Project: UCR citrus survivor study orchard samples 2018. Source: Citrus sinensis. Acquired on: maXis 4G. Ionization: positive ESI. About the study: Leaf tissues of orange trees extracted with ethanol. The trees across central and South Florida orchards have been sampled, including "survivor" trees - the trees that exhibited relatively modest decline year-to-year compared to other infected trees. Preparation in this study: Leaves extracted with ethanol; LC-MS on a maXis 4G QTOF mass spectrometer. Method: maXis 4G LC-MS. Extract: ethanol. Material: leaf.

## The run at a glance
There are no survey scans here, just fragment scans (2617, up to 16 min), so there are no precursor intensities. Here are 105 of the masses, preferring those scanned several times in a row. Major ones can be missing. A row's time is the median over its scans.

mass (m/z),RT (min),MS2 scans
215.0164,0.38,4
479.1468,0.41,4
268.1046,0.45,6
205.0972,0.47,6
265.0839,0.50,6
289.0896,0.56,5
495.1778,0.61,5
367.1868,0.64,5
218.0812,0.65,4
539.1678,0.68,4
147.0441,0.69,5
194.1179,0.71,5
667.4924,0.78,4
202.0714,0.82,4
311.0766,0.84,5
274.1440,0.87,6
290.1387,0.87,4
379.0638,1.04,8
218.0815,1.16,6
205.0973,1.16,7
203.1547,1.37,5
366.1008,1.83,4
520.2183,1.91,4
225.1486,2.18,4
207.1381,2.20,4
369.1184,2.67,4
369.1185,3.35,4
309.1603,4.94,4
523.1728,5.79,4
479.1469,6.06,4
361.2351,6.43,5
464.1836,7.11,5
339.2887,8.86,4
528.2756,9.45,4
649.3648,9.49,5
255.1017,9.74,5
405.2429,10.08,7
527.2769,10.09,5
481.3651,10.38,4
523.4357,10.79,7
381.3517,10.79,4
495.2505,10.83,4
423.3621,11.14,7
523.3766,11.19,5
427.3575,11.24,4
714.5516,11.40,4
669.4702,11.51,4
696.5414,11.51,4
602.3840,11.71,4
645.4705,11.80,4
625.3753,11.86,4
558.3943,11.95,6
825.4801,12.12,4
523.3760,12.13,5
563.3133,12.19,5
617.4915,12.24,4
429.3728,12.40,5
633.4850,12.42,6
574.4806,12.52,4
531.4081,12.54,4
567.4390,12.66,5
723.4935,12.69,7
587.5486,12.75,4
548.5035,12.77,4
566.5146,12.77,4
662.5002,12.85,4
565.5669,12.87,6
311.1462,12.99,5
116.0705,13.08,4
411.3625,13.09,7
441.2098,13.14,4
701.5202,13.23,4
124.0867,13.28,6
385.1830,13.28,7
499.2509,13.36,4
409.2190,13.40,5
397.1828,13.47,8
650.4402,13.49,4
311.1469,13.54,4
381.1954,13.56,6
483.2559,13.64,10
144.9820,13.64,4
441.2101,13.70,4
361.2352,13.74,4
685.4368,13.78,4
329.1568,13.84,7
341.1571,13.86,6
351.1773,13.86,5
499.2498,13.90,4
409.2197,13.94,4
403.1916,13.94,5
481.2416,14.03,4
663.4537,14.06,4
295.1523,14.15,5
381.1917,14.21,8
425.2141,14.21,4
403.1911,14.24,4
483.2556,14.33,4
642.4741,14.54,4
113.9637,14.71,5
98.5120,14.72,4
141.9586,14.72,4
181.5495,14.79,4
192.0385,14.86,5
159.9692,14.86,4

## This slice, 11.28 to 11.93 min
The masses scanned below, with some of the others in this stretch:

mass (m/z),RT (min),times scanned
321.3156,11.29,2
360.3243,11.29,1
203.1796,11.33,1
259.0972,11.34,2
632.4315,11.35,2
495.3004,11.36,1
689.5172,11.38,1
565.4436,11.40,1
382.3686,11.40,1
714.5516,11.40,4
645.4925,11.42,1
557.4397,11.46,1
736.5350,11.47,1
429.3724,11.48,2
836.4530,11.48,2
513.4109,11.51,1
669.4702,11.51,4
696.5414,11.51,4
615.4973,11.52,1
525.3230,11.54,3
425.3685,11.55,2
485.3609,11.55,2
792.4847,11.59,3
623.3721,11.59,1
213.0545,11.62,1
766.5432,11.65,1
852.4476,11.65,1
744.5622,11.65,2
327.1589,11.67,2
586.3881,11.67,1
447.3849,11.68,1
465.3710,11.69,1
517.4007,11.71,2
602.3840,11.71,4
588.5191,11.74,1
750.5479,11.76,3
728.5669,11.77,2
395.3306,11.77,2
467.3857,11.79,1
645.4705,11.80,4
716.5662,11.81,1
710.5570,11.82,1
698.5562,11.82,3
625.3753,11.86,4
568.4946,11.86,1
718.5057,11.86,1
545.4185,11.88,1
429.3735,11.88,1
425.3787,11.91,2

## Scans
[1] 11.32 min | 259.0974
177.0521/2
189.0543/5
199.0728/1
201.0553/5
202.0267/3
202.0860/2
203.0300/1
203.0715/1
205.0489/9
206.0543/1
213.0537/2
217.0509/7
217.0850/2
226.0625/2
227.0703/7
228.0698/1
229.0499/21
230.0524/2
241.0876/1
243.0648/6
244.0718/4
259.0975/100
Likely formula C15H14O4 ([M+H]+, ion C15H15O4+). Estimated probability 0.91.
Peak formulas, by exact mass: 259.0975: C15H15O4+ precursor | 244.0718: C14H12O4+• | 243.0648: C14H11O4+ | 229.0499: C13H9O4+ | 227.0703: C14H11O3+ | 217.0850: C13H13O3+ | 213.0537: C13H9O3+ | 205.0489: C11H9O4+ | 203.0715: C12H11O3+ | 202.0267: C11H6O4+• | 201.0553: C12H9O3+ | 189.0543: C11H9O3+
Candidates for C15H14O4 [M+H]+, with the chance of each: 24% Xanthoxyletin, COc1c2c(cc3oc(=O)ccc13)OC(C)(C)C=C2 | 7% 5-Methoxyseselin, COc1cc2c(c3oc(=O)ccc13)C=CC(C)(C)O2 | 69% not listed

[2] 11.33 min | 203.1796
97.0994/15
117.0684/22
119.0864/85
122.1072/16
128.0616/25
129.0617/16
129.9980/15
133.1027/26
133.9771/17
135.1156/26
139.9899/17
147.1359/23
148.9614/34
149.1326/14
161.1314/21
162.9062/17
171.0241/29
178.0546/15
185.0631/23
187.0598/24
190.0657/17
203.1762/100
Neutral losses: C3H6 to 161.1314, C5H8 to 135.1156. Small ions: 149.1326 C11H17+, 119.0864 C9H11+. No formula scored well. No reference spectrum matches.

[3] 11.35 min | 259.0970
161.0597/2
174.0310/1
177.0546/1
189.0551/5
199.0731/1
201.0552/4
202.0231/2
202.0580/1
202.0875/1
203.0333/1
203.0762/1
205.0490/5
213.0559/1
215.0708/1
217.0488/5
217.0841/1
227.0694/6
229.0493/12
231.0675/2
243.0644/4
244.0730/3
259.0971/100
The ion is C15H15O4+. Estimated probability 1.00. Likely class: Coumarins and derivatives.
Peak formulas, by exact mass: 259.0971: C15H15O4+ precursor | 244.0730: C14H12O4+• | 243.0644: C14H11O4+ | 229.0493: C13H9O4+ | 227.0694: C14H11O3+ | 217.0488: C12H9O4+ | 215.0708: C13H11O3+ | 205.0490: C11H9O4+ | 203.0333: C11H7O4+ | 201.0552: C12H9O3+ | 189.0551: C11H9O3+ | 177.0546: C10H9O3+ | 174.0310: C10H6O3+• | 161.0597: C10H9O2+

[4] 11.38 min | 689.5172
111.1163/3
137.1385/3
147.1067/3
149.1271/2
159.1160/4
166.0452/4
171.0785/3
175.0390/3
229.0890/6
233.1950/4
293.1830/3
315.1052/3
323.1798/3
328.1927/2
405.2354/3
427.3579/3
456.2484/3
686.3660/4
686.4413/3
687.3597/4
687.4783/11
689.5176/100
Small ions: 159.1160 C12H15+, 111.1163 C8H15+. No formula scored well. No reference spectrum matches.

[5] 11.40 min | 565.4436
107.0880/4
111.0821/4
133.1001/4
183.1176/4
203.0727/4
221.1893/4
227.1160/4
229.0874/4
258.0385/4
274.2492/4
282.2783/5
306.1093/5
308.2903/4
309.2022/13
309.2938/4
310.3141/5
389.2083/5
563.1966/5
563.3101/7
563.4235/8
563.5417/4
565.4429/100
No formula scored well. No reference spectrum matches.

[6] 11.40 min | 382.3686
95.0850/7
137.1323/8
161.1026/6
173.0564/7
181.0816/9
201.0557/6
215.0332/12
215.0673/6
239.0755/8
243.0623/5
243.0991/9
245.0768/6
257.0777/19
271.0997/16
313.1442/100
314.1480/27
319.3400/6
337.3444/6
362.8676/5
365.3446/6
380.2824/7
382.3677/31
Best ion formula, uncertain: C24H48NO2+. Much of the strong signal is not assigned to this ion.

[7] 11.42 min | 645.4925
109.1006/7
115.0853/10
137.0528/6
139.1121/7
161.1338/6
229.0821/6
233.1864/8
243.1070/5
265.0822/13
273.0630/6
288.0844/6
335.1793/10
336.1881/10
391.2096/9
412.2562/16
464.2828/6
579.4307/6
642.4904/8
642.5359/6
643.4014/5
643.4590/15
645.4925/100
Small ions: 139.1121 C9H15O+, 109.1006 C8H13+. No formula scored well. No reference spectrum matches.

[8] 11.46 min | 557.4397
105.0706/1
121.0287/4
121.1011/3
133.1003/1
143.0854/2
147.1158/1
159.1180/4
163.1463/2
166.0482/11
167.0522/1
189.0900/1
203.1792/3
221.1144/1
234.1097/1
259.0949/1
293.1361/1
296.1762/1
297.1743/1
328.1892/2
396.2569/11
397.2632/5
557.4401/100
Small ions: 143.0854 C11H11+, 121.1011 C9H13+, 105.0706 C8H9+. No formula scored well. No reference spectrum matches.

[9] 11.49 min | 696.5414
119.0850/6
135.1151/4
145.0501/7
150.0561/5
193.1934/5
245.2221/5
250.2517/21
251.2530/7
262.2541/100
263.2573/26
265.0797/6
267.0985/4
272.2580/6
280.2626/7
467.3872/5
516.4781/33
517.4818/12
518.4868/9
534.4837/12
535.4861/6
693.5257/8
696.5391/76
The ion is C40H74NO8+. Estimated probability 1.00.
Peak formulas, by exact mass: 696.5391: C40H74NO8+ precursor | 535.4861: C38H63O+ | 516.4781: C34H62NO2+ | 280.2626: C18H34NO+ | 272.2580: C16H34NO2+ | 262.2541: C18H32N+ | 250.2517: C17H32N+ | 145.0501: C6H9O4+ | 119.0850: C9H11+

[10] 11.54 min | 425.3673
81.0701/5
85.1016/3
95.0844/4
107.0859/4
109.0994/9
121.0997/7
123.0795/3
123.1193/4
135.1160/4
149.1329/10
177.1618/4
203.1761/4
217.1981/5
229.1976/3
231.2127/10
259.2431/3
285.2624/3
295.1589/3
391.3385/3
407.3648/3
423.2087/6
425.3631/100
Small ions: 149.1329 C11H17+, 135.1160 C10H15+, 107.0859 C8H11+, 85.1016 C6H13+, 81.0701 C6H9+. No formula scored well. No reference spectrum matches.

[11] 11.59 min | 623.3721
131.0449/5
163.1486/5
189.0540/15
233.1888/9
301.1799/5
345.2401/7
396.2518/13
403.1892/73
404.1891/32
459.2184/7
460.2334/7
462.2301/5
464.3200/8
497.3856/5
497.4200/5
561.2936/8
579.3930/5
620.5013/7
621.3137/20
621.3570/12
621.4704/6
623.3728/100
Small ions: 163.1486 C12H19+. No formula scored well. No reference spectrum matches.

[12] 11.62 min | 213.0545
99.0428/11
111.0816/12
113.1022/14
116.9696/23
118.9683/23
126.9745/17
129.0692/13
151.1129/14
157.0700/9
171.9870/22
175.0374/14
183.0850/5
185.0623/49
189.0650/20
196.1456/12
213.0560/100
Best ion formula, uncertain: C13H9O3+. A better scan would help confirm this.

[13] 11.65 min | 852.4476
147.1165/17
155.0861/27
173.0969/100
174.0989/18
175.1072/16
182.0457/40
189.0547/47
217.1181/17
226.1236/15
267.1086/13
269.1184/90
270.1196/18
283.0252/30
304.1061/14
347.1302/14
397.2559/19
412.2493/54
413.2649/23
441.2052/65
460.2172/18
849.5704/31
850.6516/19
Small ions: 155.0861 C12H11+, 147.1165 C11H15+. No formula scored well. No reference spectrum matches.

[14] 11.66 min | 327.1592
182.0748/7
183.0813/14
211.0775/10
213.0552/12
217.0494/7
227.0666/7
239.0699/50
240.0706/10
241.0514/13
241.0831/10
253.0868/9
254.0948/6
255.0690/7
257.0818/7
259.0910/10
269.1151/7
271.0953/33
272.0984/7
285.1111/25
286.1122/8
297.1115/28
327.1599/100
Likely formula C20H22O4 ([M+H]+, ion C20H23O4+). Estimated probability 0.96.
Peak formulas, by exact mass: 297.1115: C18H17O4+ | 285.1111: C17H17O4+ | 271.0953: C16H15O4+ | 257.0818: C15H13O4+ | 254.0948: C16H14O3+• | 253.0868: C16H13O3+ | 239.0699: C15H11O3+ | 217.0494: C12H9O4+ | 213.0552: C13H9O3+ | 183.0813: C13H11O+
Candidates for C20H22O4 [M+H]+, with the chance of each: 29% Dentatin, C=CC(C)(C)c1c2c(c(OC)c3ccc(=O)oc13)C=CC(C)(C)O2 | 17% C=CC(C)(C)c1c(OC)c2c(c3ccc(=O)oc13)OC(C)(C)C=C2 | 54% not listed

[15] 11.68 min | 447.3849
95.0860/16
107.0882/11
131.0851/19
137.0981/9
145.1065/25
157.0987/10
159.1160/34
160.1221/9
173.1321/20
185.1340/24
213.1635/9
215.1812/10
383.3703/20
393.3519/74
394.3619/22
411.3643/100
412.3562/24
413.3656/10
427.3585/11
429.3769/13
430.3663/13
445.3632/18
The ion is C29H51O3+. A better scan would help confirm this. Estimated probability 0.91.
Peak formulas, by exact mass: 411.3643: C29H47O+ | 393.3519: C29H45+ | 213.1635: C16H21+ | 173.1321: C13H17+ | 159.1160: C12H15+ | 131.0851: C10H11+ | 95.0860: C7H11+
Candidates for C29H50O3 [M+H]+, with the chance of each: 17% 3,7,16-Trihydroxystigmast-5-ene, CCC(CCC(C)C1C(O)CC2C3C(O)C=C4CC(O)CCC4(C)C3CCC21C)C(C)C | 3% CCC(CCC(C)C1CCC2C3CC(=O)C4(O)CC(O)CCC4(C)C3CCC12C)C(C)C | 3% CC(CCC(C)C1C(O)CC2C3CCC4CC(O)CCC4(C)C3CC(O)C21C)C1CC1C | 77% not listed

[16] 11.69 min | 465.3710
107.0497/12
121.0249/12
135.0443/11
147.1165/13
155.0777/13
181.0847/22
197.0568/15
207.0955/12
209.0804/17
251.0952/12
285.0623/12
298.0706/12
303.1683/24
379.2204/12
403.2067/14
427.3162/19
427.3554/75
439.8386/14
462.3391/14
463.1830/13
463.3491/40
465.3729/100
Small ions: 147.1165 C11H15+, 107.0497 C7H7O+. No formula scored well. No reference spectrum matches.

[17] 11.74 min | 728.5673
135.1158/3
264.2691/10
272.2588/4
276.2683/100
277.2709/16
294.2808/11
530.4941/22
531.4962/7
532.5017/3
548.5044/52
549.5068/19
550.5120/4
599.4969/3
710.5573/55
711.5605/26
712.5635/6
Lipid HexCer 35:2;O3 (C41H77NO9, [M+H]+); chains and positions are not fixed. Estimated probability 0.97.
Peak formulas, by exact mass: 710.5573: C41H76NO8+ | 548.5044: C35H66NO3+ | 530.4941: C35H64NO2+ | 294.2808: C19H36NO+ | 276.2683: C19H34N+ | 272.2588: C16H34NO2+ | 264.2691: C18H34N+

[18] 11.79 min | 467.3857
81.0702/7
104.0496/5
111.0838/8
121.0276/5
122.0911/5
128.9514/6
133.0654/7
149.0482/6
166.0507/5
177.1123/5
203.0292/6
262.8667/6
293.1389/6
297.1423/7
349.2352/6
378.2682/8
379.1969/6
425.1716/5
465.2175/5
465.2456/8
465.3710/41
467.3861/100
Small ions: 104.0496 C7H6N+, 81.0702 C6H9+. Formula candidates: C27H51N2O4+ 0.08. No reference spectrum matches.

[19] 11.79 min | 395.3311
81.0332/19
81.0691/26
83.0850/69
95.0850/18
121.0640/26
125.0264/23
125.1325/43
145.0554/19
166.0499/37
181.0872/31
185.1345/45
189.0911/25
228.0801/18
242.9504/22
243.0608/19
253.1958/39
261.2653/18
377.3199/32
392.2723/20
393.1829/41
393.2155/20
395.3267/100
Neutral losses: H2O to 377.3199. Small ions: 125.1325 C9H17+, 95.0850 C7H11+, 83.0850 C6H11+, 81.0691 C6H9+. No formula scored well. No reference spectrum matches.

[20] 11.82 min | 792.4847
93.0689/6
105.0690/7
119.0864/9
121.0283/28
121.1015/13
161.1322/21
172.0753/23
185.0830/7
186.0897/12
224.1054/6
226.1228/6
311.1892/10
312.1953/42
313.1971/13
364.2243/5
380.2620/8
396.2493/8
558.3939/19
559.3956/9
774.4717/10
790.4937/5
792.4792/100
Neutral losses: H2O to 774.4717. Small ions: 161.1322 C12H17+, 121.1015 C9H13+, 119.0864 C9H11+. No formula scored well. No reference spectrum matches.

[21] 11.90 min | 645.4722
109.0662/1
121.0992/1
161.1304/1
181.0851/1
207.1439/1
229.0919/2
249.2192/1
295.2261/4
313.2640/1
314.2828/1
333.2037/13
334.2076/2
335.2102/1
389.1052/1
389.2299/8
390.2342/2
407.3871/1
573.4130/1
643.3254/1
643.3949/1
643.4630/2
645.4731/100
Best ion formula, uncertain: C39H65O7+. Estimated probability 0.63.
Peak formulas, by exact mass: 645.4731: C39H65O7+ precursor | 573.4130: C35H57O6+ | 407.3871: C27H51O2+ | 389.2299: C23H33O5+ | 333.2037: C20H29O4+ | 295.2261: C18H31O3+ | 181.0851: C10H13O3+

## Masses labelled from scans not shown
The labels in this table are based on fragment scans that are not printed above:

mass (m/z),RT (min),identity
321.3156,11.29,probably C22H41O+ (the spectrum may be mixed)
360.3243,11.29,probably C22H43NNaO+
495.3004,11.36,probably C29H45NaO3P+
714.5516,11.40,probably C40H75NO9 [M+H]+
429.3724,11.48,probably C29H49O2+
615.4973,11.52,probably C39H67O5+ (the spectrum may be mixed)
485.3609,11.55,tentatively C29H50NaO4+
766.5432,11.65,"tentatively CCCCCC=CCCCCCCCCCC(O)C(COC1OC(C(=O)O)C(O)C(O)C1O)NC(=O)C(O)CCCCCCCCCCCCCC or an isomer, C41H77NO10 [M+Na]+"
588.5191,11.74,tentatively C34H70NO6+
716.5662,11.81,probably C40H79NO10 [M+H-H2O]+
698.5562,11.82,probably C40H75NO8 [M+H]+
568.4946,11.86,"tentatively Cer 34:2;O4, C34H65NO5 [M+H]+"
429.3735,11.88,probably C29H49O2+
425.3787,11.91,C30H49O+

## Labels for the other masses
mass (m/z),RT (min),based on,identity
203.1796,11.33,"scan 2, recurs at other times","unlabelled (perhaps background, or a peak's tail)"
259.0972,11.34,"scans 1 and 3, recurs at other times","probably C15H14O4 [M+H]+ (perhaps background, or a peak's tail)"
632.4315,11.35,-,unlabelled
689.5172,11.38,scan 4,unlabelled
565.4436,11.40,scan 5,unlabelled
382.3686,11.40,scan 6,tentatively C24H48NO2+ (the spectrum may be mixed)
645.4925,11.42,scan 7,unlabelled
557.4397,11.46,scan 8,unlabelled
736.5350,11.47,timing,probably [M+Na]+ of the molecule that gives 714.5516 (C40H75NO9)
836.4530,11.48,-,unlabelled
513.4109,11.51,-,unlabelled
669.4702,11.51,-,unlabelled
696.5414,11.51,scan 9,C40H74NO8+
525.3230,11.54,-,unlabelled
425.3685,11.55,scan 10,unlabelled
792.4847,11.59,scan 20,unlabelled
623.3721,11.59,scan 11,unlabelled
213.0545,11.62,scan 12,tentatively C13H9O3+
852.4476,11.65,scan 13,unlabelled
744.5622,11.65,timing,probably [M+H]+ of the molecule that gives 766.5432 (C41H77NO10)
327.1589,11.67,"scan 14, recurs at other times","probably C20H22O4 [M+H]+ (perhaps background, or a peak's tail)"
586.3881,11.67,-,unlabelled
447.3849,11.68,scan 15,probably C29H51O3+
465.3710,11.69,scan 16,unlabelled
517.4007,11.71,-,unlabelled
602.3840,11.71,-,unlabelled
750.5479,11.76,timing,probably [M+Na]+ of the molecule that gives 728.5669 (HexCer 35:2;O3)
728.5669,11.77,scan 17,"HexCer 35:2;O3, C41H77NO9 [M+H]+"
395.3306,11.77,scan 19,unlabelled
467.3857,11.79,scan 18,unlabelled
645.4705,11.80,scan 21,tentatively C39H65O7+
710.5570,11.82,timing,probably [M+H-H2O]+ of the molecule that gives 728.5669 (HexCer 35:2;O3)
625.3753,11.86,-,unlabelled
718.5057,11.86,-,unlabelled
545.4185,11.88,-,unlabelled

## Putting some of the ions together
- At 11.40 min, 2 masses probably come from one molecule, C40H75NO9: 714.5516 [M+H]+ and 736.5350 [M+Na]+.
- At 11.65 min, 2 masses probably come from one molecule, tentatively CCCCCC=CCCCCCCCCCC(O)C(COC1OC(C(=O)O)C(O)C(O)C1O)NC(=O)C(O)CCCCCCCCCCCCCC or an isomer (C41H77NO10): 766.5432 [M+Na]+ and 744.5622 [M+H]+.
- At 11.77 min, 3 masses probably come from one molecule, HexCer 35:2;O3 (C41H77NO9): 728.5669 [M+H]+, 750.5479 [M+Na]+ and 710.5570 [M+H-H2O]+.